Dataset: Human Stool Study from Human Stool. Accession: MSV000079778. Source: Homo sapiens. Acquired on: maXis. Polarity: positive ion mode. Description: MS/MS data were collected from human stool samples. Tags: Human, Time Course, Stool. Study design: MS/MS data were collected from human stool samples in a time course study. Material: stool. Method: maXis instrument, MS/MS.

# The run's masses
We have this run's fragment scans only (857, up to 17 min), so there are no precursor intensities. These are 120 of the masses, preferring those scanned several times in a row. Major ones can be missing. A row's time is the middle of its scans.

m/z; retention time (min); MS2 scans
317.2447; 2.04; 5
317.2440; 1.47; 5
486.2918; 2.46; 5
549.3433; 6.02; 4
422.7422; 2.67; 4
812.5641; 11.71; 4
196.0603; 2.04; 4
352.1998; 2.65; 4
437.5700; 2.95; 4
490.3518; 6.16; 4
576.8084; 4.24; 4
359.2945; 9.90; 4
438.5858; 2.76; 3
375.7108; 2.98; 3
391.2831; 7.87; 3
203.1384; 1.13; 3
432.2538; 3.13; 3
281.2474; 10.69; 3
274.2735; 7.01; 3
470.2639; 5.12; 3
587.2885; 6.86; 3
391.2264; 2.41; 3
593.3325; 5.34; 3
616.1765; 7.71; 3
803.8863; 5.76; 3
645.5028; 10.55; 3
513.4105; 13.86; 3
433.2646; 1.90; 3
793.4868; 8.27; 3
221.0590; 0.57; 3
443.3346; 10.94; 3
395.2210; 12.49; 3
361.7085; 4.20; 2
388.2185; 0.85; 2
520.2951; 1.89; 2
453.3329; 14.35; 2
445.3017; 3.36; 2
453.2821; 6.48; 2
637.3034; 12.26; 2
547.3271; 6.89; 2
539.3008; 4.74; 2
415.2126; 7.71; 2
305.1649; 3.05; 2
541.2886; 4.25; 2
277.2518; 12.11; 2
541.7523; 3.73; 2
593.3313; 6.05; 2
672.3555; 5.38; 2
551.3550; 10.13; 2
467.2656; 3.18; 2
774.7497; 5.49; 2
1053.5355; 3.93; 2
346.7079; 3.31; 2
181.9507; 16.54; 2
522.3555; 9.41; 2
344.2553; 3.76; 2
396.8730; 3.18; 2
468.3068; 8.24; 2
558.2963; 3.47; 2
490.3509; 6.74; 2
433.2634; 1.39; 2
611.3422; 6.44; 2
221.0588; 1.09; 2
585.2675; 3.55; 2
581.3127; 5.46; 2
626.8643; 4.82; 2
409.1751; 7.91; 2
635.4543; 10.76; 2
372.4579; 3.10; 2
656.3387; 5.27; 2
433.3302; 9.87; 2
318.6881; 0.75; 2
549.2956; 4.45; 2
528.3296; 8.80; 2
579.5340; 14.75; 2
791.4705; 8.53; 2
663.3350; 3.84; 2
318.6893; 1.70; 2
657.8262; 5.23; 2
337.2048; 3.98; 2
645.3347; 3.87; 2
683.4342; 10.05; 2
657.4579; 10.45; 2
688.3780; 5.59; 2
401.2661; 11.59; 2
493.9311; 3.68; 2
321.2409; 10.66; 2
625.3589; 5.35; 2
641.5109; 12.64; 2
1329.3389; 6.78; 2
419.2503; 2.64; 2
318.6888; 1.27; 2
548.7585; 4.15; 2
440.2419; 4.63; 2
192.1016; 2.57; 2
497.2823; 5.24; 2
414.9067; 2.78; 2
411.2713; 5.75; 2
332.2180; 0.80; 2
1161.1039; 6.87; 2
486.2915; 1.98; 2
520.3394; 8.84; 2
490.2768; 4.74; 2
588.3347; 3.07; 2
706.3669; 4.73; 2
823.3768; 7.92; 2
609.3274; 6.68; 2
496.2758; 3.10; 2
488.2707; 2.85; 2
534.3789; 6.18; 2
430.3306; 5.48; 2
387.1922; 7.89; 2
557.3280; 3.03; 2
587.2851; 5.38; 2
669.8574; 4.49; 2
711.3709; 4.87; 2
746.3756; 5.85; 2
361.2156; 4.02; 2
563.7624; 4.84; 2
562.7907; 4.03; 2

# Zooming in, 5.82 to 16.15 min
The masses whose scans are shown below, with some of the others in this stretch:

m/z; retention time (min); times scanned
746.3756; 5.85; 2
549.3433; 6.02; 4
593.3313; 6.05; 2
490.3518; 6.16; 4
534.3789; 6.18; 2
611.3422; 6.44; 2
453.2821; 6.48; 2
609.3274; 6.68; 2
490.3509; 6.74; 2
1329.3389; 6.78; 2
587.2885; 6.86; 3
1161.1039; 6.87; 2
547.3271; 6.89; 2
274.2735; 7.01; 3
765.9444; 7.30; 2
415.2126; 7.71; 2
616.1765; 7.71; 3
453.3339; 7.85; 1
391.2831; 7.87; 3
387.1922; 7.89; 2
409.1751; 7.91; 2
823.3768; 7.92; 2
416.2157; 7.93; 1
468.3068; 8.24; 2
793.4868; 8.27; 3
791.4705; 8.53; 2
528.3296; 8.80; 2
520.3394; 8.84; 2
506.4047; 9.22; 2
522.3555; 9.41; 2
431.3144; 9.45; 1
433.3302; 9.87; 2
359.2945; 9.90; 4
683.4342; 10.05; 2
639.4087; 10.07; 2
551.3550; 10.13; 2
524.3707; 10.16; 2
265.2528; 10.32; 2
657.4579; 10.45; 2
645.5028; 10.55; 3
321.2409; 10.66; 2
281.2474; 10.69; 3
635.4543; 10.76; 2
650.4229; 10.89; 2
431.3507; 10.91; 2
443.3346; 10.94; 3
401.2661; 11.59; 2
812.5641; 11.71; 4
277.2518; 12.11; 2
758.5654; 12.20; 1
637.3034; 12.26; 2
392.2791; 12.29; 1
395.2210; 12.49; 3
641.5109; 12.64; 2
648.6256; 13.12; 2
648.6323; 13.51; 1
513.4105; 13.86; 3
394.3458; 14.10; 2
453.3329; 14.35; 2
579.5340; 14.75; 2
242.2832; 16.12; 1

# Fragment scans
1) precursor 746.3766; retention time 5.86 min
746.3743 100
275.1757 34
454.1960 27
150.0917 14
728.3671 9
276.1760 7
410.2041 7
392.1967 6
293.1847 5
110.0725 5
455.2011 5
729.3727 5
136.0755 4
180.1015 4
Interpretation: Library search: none. Candidate ion formulas, none certain: C32H60NO18+, score 0.43; C39H56NO13+, score 0.25. Losses from the precursor: H2O to 728.3671.

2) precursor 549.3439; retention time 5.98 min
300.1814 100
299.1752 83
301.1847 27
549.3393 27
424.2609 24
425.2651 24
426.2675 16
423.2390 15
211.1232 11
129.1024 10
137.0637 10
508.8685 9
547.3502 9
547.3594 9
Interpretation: Best ion formula, uncertain: C32H45N4O4+. This scan alone may not settle the call.

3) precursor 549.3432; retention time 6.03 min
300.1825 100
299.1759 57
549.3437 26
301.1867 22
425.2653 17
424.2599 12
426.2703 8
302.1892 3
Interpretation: Likely formula C32H44N4O4 ([M+H]+, ion C32H45N4O4+). Likely class: Tetrapyrroles and derivatives. This scan alone may not settle the call.

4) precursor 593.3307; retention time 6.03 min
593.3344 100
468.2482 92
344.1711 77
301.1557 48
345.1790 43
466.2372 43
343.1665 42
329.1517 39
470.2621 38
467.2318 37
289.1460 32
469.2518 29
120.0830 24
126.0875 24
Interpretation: Likely formula C33H44N4O6 ([M+H]+, ion C33H45N4O6+). Likely class: Tetrapyrroles and derivatives.
Possible structures for C33H44N4O6 [M+H]+ (probability):
- Urobilinogen, CCC1=C(C)C(Cc2[nH]c(Cc3[nH]c(CC4NC(=O)C(C)=C4CC)c(C)c3CCC(=O)O)c(CCC(=O)O)c2C)NC1=O: 46%
- not listed: 54%

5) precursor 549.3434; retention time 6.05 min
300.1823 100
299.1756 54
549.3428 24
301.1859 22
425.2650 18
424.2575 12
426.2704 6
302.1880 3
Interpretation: Likely formula C32H44N4O4 ([M+H]+, ion C32H45N4O4+). This scan alone may not settle the call.

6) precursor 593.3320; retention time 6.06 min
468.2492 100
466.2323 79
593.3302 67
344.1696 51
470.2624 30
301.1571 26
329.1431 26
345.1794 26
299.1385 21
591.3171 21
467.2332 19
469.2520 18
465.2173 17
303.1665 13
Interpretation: Likely formula C33H44N4O6 ([M+H]+, ion C33H45N4O6+).
Possible structures for C33H44N4O6 [M+H]+ (probability):
- Urobilinogen, CCC1=C(C)C(Cc2[nH]c(Cc3[nH]c(CC4NC(=O)C(C)=C4CC)c(C)c3CCC(=O)O)c(CCC(=O)O)c2C)NC1=O: 46%
- CCC1=C(C)C(Cc2[nH]c(Cc3[nH]c(CC4NC(=O)C(CC)=C4C)c(C)c3CCC(=O)O)c(CCC(=O)O)c2C)NC1=O: 4%
- C=CC1=C(C)C(Cc2[nH]c(Cc3[nH]c(CC4NC(=O)C(C)C4CC)c(C)c3CCC(=O)O)c(CCC(=O)O)c2C)NC1=O: 4%
- not listed: 46%

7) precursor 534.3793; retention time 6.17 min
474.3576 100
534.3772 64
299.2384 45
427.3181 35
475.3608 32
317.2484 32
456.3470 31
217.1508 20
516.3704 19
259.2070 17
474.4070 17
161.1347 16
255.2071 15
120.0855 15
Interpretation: Best ion formula, uncertain: C31H52NO6+. This scan alone may not settle the call.

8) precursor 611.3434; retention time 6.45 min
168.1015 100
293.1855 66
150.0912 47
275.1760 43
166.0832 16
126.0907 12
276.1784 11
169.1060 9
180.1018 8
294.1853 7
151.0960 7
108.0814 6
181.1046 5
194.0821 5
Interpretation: Likely formula C33H46N4O7 ([M+H]+, ion C33H47N4O7+).

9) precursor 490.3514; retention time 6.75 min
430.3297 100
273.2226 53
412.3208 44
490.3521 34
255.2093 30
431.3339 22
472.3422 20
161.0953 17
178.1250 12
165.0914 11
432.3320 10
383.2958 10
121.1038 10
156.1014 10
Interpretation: Likely formula C29H47NO5 ([M+H]+, ion C29H48NO5+). Likely class: Steroids and steroid derivatives.
Possible structures for C29H47NO5 [M+H]+ (probability):
- CC(=O)OC1CC(CO)CNC12OC1CC3C4CCC5CC(O)CCC5(C)C4CCC3(C)C1C2C (in silico): 15%
- CC(=O)OC1CCC2(C)C(CCC3C2CCC2(C)C3CC3OC4(NCC(CO)CC4O)C(C)C32)C1 (in silico): 3%
- not listed: 82%

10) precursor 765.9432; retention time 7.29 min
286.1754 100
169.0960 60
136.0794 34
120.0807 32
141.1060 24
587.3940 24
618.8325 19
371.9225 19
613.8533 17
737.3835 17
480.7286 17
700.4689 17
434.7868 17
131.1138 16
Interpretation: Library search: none. No confident formula.

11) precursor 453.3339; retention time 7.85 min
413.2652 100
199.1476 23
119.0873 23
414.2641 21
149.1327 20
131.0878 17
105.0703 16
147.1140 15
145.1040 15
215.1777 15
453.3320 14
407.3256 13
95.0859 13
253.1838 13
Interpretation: Best ion formula, uncertain: C30H45O3+. This scan alone may not settle the call. Some main peaks are unassigned, so the spectrum may be mixed.

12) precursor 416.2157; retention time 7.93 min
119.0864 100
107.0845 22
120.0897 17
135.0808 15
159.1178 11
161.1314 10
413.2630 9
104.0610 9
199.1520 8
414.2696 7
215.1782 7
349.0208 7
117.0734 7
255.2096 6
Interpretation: Best ion formula, uncertain: C24H31O6+. The selected precursor is its M+1 isotope peak.

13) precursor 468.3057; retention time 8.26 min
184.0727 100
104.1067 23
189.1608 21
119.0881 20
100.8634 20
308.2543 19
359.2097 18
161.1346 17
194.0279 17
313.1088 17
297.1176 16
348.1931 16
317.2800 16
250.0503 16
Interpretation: lysophosphatidylcholine; LPC 14:0; C22H46NO7P; [M+H]+.

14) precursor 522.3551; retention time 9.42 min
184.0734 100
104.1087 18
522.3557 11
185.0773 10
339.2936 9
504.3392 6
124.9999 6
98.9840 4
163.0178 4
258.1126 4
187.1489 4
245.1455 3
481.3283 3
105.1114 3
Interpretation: C26H52NO7P, [M+H]+: LPC 18:1 or an isomer (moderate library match).

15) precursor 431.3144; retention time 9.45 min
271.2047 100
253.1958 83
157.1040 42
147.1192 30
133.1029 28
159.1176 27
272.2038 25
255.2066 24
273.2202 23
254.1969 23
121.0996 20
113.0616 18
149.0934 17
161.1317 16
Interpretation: The ion is C27H43O4+.

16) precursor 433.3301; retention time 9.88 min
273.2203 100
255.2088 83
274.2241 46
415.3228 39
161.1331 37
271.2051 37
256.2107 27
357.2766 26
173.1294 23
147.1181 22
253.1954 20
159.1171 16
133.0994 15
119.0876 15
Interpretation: Likely formula C27H44O4 ([M+H]+, ion C27H45O4+).

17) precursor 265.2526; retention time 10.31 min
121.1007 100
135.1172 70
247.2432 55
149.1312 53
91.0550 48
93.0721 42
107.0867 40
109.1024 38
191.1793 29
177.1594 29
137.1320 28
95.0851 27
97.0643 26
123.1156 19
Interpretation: The ion is C18H33O+.

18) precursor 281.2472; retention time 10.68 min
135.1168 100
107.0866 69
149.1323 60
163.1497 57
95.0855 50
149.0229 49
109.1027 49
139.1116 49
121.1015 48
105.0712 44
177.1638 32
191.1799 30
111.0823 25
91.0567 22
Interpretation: Best ion formula, uncertain: C18H33O2+.

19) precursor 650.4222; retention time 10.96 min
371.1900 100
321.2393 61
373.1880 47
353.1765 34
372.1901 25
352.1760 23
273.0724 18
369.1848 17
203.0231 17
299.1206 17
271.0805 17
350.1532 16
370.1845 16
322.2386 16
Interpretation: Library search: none. Candidate ion formulas, none certain: C36H60NO9+, score 0.09.

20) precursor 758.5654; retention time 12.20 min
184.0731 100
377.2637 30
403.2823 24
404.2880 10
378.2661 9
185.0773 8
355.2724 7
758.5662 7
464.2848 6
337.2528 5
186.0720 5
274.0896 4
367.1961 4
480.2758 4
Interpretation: Lipid: PC 34:2 (C42H80NO8P, [M+H]+).

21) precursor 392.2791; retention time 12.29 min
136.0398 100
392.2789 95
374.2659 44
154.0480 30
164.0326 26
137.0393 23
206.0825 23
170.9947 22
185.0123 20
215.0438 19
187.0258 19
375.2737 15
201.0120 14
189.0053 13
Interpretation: Best ion formula, uncertain: C23H38NO4+.

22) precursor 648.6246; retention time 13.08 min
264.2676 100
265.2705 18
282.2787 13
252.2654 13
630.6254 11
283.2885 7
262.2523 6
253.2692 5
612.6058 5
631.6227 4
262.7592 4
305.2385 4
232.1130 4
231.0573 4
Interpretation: Fragments are those of a ceramide. Mass fits Cer 18:1;O2/24:1, C42H81NO3, as [M+H]+.

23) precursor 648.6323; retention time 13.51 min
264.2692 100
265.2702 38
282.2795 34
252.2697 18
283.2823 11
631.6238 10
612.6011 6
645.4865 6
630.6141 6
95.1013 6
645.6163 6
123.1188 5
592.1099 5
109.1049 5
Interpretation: Tentatively the lipid Cer 42:2;O2 (C42H81NO3, [M+H]+).

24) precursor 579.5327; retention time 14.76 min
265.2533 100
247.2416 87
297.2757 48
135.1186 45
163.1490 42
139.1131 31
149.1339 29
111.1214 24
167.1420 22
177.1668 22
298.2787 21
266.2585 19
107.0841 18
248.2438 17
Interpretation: Best ion formula, uncertain: C37H71O4+.

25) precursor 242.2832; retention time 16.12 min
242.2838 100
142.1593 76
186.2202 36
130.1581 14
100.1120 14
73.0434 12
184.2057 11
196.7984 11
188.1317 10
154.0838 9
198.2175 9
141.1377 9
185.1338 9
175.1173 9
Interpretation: The ion is C16H36N+.

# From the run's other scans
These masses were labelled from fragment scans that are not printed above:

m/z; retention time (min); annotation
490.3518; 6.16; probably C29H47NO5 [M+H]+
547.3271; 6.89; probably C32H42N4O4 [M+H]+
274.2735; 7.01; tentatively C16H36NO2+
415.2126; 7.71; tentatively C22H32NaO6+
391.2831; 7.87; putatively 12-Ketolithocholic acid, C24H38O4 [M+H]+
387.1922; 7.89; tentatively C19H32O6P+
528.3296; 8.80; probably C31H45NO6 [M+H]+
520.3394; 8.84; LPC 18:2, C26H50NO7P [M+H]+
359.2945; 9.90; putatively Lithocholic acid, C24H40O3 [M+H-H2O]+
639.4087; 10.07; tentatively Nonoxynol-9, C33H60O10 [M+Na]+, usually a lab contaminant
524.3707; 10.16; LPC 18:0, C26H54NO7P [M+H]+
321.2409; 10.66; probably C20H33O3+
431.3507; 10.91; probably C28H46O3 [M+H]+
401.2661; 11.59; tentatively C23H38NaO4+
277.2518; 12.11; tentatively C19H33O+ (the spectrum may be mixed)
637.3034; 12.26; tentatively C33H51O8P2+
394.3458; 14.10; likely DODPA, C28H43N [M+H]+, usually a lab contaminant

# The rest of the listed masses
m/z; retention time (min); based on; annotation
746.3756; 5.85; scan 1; unknown
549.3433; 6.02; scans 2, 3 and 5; probably C32H44N4O4 [M+H]+
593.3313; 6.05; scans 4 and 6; probably C33H44N4O6 [M+H]+
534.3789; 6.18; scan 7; tentatively C31H52NO6+
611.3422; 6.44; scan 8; probably C33H46N4O7 [M+H]+
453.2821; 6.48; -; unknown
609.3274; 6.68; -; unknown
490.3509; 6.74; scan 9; probably C29H47NO5 [M+H]+
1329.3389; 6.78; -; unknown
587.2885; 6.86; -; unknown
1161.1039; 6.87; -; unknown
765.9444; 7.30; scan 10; unknown
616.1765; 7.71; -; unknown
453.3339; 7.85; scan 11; tentatively C30H45O3+ (the spectrum may be mixed)
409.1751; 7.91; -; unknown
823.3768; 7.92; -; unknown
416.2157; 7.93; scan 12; perhaps an isotope peak of C24H31O6+
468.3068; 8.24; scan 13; LPC 14:0, C22H46NO7P [M+H]+
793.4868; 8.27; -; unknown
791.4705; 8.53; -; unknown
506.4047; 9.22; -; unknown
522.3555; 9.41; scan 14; tentatively LPC 18:1 or an isomer, C26H52NO7P [M+H]+
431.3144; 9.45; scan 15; C27H43O4+
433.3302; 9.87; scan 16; probably C27H44O4 [M+H]+
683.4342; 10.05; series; likely a PEG-type polymer or detergent, one of a series with steps of C2H4O
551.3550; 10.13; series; likely a PEG-type polymer or detergent, one of a series with steps of C2H4O
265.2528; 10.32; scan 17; C18H33O+
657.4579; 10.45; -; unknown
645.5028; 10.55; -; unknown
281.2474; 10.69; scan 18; tentatively C18H33O2+
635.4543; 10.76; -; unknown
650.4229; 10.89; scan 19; unknown
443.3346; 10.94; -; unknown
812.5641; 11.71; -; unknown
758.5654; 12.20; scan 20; PC 34:2, C42H80NO8P [M+H]+
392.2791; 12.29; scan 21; tentatively C23H38NO4+
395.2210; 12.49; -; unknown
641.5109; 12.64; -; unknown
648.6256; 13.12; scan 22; Cer 18:1;O2/24:1, C42H81NO3 [M+H]+
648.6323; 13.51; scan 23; tentatively Cer 42:2;O2, C42H81NO3 [M+H]+
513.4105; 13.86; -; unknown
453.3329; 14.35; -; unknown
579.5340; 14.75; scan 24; tentatively C37H71O4+
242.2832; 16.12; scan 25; C16H36N+